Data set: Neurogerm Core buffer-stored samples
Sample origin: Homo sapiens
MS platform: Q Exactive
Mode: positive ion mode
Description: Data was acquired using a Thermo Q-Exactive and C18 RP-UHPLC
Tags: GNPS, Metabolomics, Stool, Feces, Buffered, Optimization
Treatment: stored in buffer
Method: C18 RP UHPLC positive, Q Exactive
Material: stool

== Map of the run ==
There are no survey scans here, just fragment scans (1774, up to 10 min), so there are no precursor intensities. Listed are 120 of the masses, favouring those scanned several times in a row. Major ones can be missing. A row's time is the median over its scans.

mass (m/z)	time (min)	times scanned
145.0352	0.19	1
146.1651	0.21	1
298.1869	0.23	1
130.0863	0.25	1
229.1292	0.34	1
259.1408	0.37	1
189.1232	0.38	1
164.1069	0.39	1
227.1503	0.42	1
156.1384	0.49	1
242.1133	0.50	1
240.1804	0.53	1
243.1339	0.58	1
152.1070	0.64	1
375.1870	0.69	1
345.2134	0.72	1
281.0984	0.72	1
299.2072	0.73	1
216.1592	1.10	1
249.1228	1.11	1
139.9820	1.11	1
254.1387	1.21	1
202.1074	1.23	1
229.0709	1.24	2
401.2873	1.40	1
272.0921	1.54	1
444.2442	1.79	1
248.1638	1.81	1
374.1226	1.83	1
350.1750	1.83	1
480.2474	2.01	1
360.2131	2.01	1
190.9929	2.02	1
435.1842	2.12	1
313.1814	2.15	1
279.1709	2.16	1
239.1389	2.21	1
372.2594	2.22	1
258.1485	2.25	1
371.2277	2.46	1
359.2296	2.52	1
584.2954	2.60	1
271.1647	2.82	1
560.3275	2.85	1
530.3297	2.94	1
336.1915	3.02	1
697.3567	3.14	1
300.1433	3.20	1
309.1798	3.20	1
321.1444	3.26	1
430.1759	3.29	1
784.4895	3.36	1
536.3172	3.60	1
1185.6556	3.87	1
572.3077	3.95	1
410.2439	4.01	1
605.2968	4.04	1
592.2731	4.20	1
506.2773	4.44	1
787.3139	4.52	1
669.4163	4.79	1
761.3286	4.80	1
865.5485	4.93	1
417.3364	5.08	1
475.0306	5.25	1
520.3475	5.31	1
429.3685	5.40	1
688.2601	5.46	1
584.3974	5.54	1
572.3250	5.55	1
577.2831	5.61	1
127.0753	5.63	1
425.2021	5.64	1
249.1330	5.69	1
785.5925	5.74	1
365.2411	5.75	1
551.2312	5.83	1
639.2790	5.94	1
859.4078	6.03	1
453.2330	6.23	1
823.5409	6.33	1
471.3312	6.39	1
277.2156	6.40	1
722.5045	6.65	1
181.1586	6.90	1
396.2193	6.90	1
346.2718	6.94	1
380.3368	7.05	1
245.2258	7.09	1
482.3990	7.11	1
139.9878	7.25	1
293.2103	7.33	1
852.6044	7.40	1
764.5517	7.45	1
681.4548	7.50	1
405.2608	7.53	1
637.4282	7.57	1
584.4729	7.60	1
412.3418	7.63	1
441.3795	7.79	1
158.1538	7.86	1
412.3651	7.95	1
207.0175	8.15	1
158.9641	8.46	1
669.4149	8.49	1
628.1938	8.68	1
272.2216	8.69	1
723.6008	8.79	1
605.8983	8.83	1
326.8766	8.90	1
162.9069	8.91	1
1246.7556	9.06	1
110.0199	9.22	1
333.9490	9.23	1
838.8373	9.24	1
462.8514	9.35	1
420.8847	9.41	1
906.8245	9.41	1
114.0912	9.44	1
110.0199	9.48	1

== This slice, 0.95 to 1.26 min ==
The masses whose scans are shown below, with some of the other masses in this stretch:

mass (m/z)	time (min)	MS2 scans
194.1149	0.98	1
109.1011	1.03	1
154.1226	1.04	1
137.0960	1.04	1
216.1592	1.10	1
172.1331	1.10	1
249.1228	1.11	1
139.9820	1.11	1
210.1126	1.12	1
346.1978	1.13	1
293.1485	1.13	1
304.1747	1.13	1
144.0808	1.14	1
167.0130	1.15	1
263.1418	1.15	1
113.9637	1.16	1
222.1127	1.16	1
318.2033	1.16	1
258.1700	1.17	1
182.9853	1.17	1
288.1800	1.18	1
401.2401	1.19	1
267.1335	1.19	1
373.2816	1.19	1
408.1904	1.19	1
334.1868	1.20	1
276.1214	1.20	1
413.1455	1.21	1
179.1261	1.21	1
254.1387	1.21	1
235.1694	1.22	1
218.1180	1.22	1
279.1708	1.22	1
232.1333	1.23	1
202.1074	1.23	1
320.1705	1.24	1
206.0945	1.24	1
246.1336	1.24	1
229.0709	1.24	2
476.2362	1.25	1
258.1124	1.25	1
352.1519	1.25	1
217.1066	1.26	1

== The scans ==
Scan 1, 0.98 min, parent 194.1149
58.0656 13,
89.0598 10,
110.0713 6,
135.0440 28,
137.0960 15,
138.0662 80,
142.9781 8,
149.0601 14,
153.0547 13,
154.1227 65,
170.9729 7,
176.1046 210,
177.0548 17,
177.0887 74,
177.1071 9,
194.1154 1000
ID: C9H17NO2, seen as [M+Na]+; assigned to gabapentin, NCC1(CC(=O)O)CCCCC1. Confidence 0.92. Likely class: Carboxylic acids and derivatives.
Peak assignments: 194.1154 C9H17NNaO2+ precursor; 177.0887 C9H14NaO2+; 176.1046 C9H15NNaO+; 154.1227 C9H16NO+; 137.0960 C9H13O+; 58.0656 C3H8N+
Candidates for C9H17NO2 [M+Na]+, with the chance of each: gabapentin, NCC1(CC(=O)O)CCCCC1 0.92; other 0.08

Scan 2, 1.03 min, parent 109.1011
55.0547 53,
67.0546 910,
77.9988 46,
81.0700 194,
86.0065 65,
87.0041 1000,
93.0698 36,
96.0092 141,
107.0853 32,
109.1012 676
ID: Composition C8H13+; not identified further.

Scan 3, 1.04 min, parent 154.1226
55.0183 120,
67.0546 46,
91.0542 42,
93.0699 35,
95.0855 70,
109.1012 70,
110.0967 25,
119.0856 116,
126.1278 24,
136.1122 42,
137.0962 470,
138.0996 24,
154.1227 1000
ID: Composition C9H16NO+; not identified further. Confidence 1.00.
Peak assignments: 154.1227 C9H16NO+ precursor; 137.0962 C9H13O+; 136.1122 C9H14N+; 126.1278 C8H16N+; 119.0856 C9H11+; 110.0967 C7H12N+; 109.1012 C8H13+; 95.0855 C7H11+; 93.0699 C7H9+; 91.0542 C7H7+; 67.0546 C5H7+; 55.0183 C3H3O+

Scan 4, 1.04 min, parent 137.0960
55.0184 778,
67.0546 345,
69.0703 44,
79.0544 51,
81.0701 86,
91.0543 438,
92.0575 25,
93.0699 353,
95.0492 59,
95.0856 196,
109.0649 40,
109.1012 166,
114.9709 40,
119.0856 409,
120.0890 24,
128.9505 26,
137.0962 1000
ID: Composition C9H13O+; not identified further. Confidence 0.99.
Peak assignments: 137.0962 C9H13O+ precursor; 119.0856 C9H11+; 109.1012 C8H13+; 109.0649 C7H9O+; 95.0856 C7H11+; 95.0492 C6H7O+; 93.0699 C7H9+; 91.0543 C7H7+; 81.0701 C6H9+; 79.0544 C6H7+; 69.0703 C5H9+; 67.0546 C5H7+; 55.0184 C3H3O+

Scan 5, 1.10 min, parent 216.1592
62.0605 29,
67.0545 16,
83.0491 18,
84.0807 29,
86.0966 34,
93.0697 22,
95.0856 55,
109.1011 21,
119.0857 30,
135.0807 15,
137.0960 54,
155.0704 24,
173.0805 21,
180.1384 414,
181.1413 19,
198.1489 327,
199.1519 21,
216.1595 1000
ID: Likely formula C11H21NO3 ([M+H]+, ion C11H22NO3+). Confidence 0.72.
Peak assignments: 216.1595 C11H22NO3+ precursor; 198.1489 C11H20NO2+; 180.1384 C11H18NO+; 137.0960 C9H13O+; 119.0857 C9H11+; 109.1011 C8H13+; 95.0856 C7H11+; 93.0697 C7H9+; 86.0966 C5H12N+; 84.0807 C5H10N+; 83.0491 C5H7O+; 62.0605 C2H8NO+

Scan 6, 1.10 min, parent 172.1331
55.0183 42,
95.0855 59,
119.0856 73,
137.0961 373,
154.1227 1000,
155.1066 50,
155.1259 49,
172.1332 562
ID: Level 2: gabapentin | C9H17NO2 | [M+H]+ | NCC1(CC(=O)O)CCCCC1 No standard was run, so an isomer is possible.
Peak assignments: 172.1332 C9H18NO2+ precursor; 155.1066 C9H15O2+; 154.1227 C9H16NO+; 137.0961 C9H13O+; 119.0856 C9H11+; 95.0855 C7H11+; 55.0183 C3H3O+

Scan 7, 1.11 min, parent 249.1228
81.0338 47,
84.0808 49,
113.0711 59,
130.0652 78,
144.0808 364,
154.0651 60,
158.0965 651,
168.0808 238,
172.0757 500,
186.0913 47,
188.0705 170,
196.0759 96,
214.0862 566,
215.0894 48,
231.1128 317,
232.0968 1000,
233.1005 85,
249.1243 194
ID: Likely formula C13H16N2O3 ([M+H]+, ion C13H17N2O3+). Confidence 0.80.
Peak assignments: 249.1243 C13H17N2O3+ precursor; 232.0968 C13H14NO3+; 231.1128 C13H15N2O2+; 214.0862 C13H12NO2+; 196.0759 C13H10NO+; 188.0705 C11H10NO2+; 186.0913 C12H12NO+; 172.0757 C11H10NO+; 168.0808 C12H10N+; 158.0965 C11H12N+; 154.0651 C11H8N+; 144.0808 C10H10N+; 130.0652 C9H8N+; 113.0711 C5H9N2O+; 84.0808 C5H10N+; 81.0338 C5H5O+
Candidates for C13H16N2O3 [M+H]+, with the chance of each: 2-amino-3-[2-(2-hydroxyethyl)-1H-indol-3-yl]propanoic acid, NC(Cc1c(CCO)[nH]c2ccccc12)C(=O)O 0.19; NC(CC12OCCC1Nc1ccccc12)C(=O)O 0.03; NC(CC12CCOC1Nc1ccccc12)C(=O)O 0.03; other 0.75

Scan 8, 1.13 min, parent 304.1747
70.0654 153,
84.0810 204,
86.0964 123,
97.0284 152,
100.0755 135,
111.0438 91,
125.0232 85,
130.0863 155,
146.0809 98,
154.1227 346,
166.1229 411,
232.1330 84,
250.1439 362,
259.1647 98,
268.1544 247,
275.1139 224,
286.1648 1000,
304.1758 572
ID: Likely formula C14H25NO6 ([M+H]+, ion C14H26NO6+). Confidence 0.91.
Peak assignments: 304.1758 C14H26NO6+ precursor; 286.1648 C14H24NO5+; 268.1544 C14H22NO4+; 250.1439 C14H20NO3+; 232.1330 C14H18NO2+; 166.1229 C10H16NO+; 154.1227 C9H16NO+; 146.0809 C6H12NO3+; 130.0863 C6H12NO2+; 125.0232 C6H5O3+; 111.0438 C6H7O2+; 100.0755 C5H10NO+; 97.0284 C5H5O2+; 86.0964 C5H12N+; 84.0810 C5H10N+; 70.0654 C4H8N+
Candidates for C14H25NO6 [M+H]+, with the chance of each: CC(C)CC1CC(=O)N(CC2(O)OCC(O)C(O)C2O)C1 0.36; CC(C)CC1CCN(CC2(O)OCC(O)C(O)C2O)C1=O 0.06; CCCCC1CCN(CC2(O)OCC(O)C(O)C2O)C1=O 0.05; CC(C)CC1CC(=O)N(CC2(O)OC(CO)C(O)C2O)C1 (in silico) 0.05; other 0.48

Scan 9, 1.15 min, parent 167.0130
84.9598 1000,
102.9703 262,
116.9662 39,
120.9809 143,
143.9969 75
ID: Likely inorganic or metal-containing ion. Confidence 0.80.

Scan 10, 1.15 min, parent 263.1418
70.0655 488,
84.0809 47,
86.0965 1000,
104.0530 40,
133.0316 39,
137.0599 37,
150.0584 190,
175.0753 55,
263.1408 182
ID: Likely formula C11H22N2O3S ([M+H]+, ion C11H23N2O3S+). Confidence 0.93. Likely class: Carboxylic acids and derivatives.
Peak assignments: 263.1408 C11H23N2O3S+ precursor; 150.0584 C5H12NO2S+; 86.0965 C5H12N+; 84.0809 C5H10N+; 70.0655 C4H8N+
Candidates for C11H22N2O3S [M+H]+, with the chance of each: Leu-met, CSCCC(NC(=O)C(N)CC(C)C)C(=O)O 0.17; H-Ile-Met-OH, CCC(C)C(N)C(=O)NC(CCSC)C(=O)O 0.07; other 0.76

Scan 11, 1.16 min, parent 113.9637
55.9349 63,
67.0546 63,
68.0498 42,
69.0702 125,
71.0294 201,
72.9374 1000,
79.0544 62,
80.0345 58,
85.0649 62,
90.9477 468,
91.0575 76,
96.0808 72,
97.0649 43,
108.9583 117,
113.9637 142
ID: Probably not a sample metabolite as such: iron adduct ion, FeC2H4NO+. Confidence 0.97.

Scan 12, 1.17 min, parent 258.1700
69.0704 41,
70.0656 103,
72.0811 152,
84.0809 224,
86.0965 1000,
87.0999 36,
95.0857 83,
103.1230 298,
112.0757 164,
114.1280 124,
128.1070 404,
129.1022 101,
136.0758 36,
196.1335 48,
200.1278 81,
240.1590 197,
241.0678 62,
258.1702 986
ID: Ion formula probably C13H24NO4+. Confidence 0.69.
Peak assignments: 258.1702 C13H24NO4+ precursor; 240.1590 C13H22NO3+; 200.1278 C10H18NO3+; 196.1335 C11H18NO2+; 128.1070 C7H14NO+; 114.1280 C7H16N+; 112.0757 C6H10NO+; 95.0857 C7H11+; 86.0965 C5H12N+; 84.0809 C5H10N+; 72.0811 C4H10N+; 70.0656 C4H8N+; 69.0704 C5H9+

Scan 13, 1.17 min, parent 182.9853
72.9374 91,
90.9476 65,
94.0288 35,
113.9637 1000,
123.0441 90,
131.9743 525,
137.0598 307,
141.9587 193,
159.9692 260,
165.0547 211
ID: Likely inorganic or metal-containing ion. A better scan would help confirm this. Confidence 0.78.

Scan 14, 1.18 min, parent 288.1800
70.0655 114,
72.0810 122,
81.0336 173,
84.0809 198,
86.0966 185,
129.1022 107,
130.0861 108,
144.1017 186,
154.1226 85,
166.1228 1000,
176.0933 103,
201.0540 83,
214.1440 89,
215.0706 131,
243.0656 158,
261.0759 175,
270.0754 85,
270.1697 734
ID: Ion formula probably C14H26NO5+. Confidence 0.88.
Peak assignments: 270.1697 C14H24NO4+; 214.1440 C11H20NO3+; 166.1228 C10H16NO+; 154.1226 C9H16NO+; 144.1017 C7H14NO2+; 130.0861 C6H12NO2+; 86.0966 C5H12N+; 84.0809 C5H10N+; 81.0336 C5H5O+; 72.0810 C4H10N+; 70.0655 C4H8N+

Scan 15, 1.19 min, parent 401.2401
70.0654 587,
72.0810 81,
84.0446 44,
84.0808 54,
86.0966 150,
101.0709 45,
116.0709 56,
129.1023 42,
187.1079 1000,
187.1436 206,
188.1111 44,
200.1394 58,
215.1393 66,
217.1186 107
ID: Likely formula C18H32N4O6 ([M+H]+, ion C18H33N4O6+). Confidence 0.98. Likely class: Polypeptides.
Peak assignments: 217.1186 C9H17N2O4+; 215.1393 C10H19N2O3+; 200.1394 C9H18N3O2+; 187.1436 C9H19N2O2+; 187.1079 C8H15N2O3+; 129.1023 C6H13N2O+; 116.0709 C5H10NO2+; 101.0709 C4H9N2O+; 86.0966 C5H12N+; 84.0808 C5H10N+; 84.0446 C4H6NO+; 72.0810 C4H10N+; 70.0654 C4H8N+
Candidates for C18H32N4O6 [M+H]+, with the chance of each: CCC(C)C(NC(=O)C(N)C(C)O)C(=O)N1CCCC1C(=O)NC(C)C(=O)O (in silico) 0.08; CC(C)CC(NC(=O)C(N)C(C)O)C(=O)N1CCCC1C(=O)NC(C)C(=O)O (in silico) 0.06; other 0.86

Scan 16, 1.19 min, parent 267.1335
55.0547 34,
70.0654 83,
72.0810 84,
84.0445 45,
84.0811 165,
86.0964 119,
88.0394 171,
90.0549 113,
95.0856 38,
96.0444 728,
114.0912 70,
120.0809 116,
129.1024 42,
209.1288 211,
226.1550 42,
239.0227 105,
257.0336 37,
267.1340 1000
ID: Likely formula C13H18N2O4 ([M+H]+, ion C13H19N2O4+). Confidence 0.84.
Peak assignments: 267.1340 C13H19N2O4+ precursor; 209.1288 C11H17N2O2+; 129.1024 C6H13N2O+; 120.0809 C8H10N+; 114.0912 C6H12NO+; 96.0444 C5H6NO+; 95.0856 C7H11+; 90.0549 C3H8NO2+; 88.0394 C3H6NO2+; 86.0964 C5H12N+; 84.0811 C5H10N+; 84.0445 C4H6NO+; 72.0810 C4H10N+; 70.0654 C4H8N+; 55.0547 C4H7+

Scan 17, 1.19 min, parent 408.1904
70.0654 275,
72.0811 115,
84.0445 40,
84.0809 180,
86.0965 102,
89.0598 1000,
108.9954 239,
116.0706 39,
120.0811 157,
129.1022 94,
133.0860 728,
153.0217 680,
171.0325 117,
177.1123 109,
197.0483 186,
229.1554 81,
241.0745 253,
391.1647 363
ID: Composition C14H34NO10S+; not identified further. Confidence 0.92.
Peak assignments: 391.1647 C14H31O10S+; 197.0483 C6H13O5S+; 177.1123 C8H17O4+; 171.0325 C4H11O5S+; 153.0217 C4H9O4S+; 133.0860 C6H13O3+; 108.9954 C2H5O3S+; 89.0598 C4H9O2+

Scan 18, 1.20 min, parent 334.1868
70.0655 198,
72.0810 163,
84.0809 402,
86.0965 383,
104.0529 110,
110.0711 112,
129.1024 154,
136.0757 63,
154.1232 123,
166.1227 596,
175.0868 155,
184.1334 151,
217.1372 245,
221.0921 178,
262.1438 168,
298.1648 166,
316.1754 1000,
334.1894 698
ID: Losses from the precursor: H2O to 316.1754, 2 H2O to 298.1648. Candidate ion formulas, none certain: C16H24N5O3+, score 0.56; C15H28NO7+, score 0.43. If right, neutral C16H23N5O3, [M+H]+. Under C16H24N5O3+: peaks explained: 316.1754 C16H22N5O2+, 221.0921 C11H13N2O3+, 184.1334 C10H18NO2+, 175.0868 C10H11N2O+, 166.1227 C10H16NO+, 154.1232 C9H16NO+, 136.0757 C8H10NO+, 129.1024 C6H13N2O+, 110.0711 C5H8N3+, 86.0965 C5H12N+, 84.0809 C5H10N+, 72.0810 C4H10N+, 70.0655 C4H8N+.

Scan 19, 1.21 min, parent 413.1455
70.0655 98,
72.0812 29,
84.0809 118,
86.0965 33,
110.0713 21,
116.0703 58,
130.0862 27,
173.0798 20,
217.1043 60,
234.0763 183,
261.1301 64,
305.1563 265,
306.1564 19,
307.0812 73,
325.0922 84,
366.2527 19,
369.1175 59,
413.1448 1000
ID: Low-mass fragments fit 130.0862 C6H12NO2+, 116.0703 C5H10NO2+, 110.0713 C5H8N3+, 86.0965 C5H12N+, 84.0809 C5H10N+, 72.0812 C4H10N+, 70.0655 C4H8N+. Possible markers: 84.0809 (lysine or pipecolate immonium), 70.0655 (proline immonium).

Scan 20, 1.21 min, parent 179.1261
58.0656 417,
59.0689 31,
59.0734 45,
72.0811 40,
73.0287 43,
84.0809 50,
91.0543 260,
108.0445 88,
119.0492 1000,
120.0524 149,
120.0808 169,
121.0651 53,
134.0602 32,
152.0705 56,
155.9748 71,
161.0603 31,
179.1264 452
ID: Composition C11H16NO+; not identified further. What was isolated is the M+1 isotope of that ion. Confidence 0.98.

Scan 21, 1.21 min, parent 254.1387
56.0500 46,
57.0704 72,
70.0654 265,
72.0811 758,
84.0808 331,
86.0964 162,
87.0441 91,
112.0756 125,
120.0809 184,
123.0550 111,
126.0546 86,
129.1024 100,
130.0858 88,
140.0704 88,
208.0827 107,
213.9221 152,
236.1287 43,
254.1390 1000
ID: Likely formula C13H19NO4 ([M+H]+, ion C13H20NO4+). Confidence 0.74.
Peak assignments: 254.1390 C13H20NO4+ precursor; 236.1287 C13H18NO3+; 140.0704 C7H10NO2+; 130.0858 C6H12NO2+; 126.0546 C6H8NO2+; 120.0809 C8H10N+; 112.0756 C6H10NO+; 87.0441 C4H7O2+; 86.0964 C5H12N+; 84.0808 C5H10N+; 72.0811 C4H10N+; 70.0654 C4H8N+; 57.0704 C4H9+; 56.0500 C3H6N+

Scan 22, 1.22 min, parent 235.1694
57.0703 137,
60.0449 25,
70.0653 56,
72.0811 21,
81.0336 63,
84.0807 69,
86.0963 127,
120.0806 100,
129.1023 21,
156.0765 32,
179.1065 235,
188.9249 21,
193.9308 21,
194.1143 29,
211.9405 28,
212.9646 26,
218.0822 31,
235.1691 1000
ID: Losses from the precursor: C4H8 to 179.1065. Low-mass fragments fit 86.0963 C5H12N+, 84.0807 C5H10N+, 81.0336 C5H5O+, 72.0811 C4H10N+, 70.0653 C4H8N+, 57.0703 C4H9+. Possible markers: 86.0963 (leucine or isoleucine immonium), 84.0807 (lysine or pipecolate immonium), 70.0653 (proline immonium).

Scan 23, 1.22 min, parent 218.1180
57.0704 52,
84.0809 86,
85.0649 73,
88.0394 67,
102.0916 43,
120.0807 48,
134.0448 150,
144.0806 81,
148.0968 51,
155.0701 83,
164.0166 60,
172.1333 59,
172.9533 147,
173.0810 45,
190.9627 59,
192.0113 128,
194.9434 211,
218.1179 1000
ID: Ion formula probably C13H16NO2+. May be an in-source fragment.

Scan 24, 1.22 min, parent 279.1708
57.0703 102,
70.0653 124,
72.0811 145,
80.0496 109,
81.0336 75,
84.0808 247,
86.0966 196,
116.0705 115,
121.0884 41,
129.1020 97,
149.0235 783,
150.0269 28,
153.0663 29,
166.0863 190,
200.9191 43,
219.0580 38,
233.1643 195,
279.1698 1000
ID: Ion formula probably C15H23N2O3+. Confidence 0.82.
Peak assignments: 279.1698 C15H23N2O3+ precursor; 233.1643 C14H21N2O+; 166.0863 C9H12NO2+; 149.0235 C8H5O3+; 129.1020 C6H13N2O+; 116.0705 C5H10NO2+; 86.0966 C5H12N+; 84.0808 C5H10N+; 81.0336 C5H5O+; 80.0496 C5H6N+; 72.0811 C4H10N+; 70.0653 C4H8N+; 57.0703 C4H9+

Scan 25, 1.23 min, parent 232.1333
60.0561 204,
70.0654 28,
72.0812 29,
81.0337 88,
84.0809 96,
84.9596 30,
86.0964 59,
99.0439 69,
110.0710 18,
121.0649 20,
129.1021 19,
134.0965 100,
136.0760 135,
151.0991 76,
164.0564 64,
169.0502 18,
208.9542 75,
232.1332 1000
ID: Ion formula probably C14H18NO2+. Another ion of the same compound would help confirm this. Confidence 0.65.
Peak assignments: 232.1332 C14H18NO2+ precursor; 151.0991 C9H13NO+•; 136.0760 C8H10NO+; 134.0965 C9H12N+; 121.0649 C8H9O+; 99.0439 C5H7O2+; 86.0964 C5H12N+; 84.0809 C5H10N+; 81.0337 C5H5O+; 72.0812 C4H10N+; 70.0654 C4H8N+

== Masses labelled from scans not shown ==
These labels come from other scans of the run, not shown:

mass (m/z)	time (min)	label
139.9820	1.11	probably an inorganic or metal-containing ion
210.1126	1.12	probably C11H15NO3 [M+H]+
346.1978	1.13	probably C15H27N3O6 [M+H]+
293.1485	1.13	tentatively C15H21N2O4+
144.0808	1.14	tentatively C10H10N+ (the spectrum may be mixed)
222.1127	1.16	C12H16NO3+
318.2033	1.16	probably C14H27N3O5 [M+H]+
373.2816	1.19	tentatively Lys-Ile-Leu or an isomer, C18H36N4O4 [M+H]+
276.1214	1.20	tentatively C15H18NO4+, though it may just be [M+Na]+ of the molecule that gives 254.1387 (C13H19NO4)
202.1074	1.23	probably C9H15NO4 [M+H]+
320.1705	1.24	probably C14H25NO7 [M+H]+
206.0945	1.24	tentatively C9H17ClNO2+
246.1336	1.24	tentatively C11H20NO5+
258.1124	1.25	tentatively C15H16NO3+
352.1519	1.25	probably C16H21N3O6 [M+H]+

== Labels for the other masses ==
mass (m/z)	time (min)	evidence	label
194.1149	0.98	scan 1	gabapentin, C9H17NO2 [M+Na]+
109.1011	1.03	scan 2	probably C8H13+
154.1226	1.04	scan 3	C9H16NO+
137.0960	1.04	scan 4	C9H13O+
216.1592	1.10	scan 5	probably C11H21NO3 [M+H]+
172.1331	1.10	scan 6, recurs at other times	putatively gabapentin, C9H17NO2 [M+H]+ (perhaps background, or a peak's tail)
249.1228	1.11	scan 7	probably C13H16N2O3 [M+H]+
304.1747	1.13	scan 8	probably C14H25NO6 [M+H]+
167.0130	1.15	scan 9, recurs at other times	probably an inorganic or metal-containing ion (perhaps background, or a peak's tail)
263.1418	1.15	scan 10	probably C11H22N2O3S [M+H]+
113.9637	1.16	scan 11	probably an iron adduct ion
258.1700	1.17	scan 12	tentatively C13H24NO4+
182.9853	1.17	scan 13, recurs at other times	probably an inorganic or metal-containing ion (perhaps background, or a peak's tail)
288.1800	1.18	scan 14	tentatively C14H26NO5+
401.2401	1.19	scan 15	probably C18H32N4O6 [M+H]+
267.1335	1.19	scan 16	probably C13H18N2O4 [M+H]+
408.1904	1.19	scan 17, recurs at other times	C14H34NO10S+ (perhaps background, or a peak's tail)
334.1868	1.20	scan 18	unknown
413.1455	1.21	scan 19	unknown
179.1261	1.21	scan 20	perhaps an isotope peak of C11H16NO+
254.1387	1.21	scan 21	probably C13H19NO4 [M+H]+
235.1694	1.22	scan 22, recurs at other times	unknown (perhaps background, or a peak's tail)
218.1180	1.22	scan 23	tentatively C13H16NO2+
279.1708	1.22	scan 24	tentatively C15H23N2O3+
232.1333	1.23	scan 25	tentatively C14H18NO2+
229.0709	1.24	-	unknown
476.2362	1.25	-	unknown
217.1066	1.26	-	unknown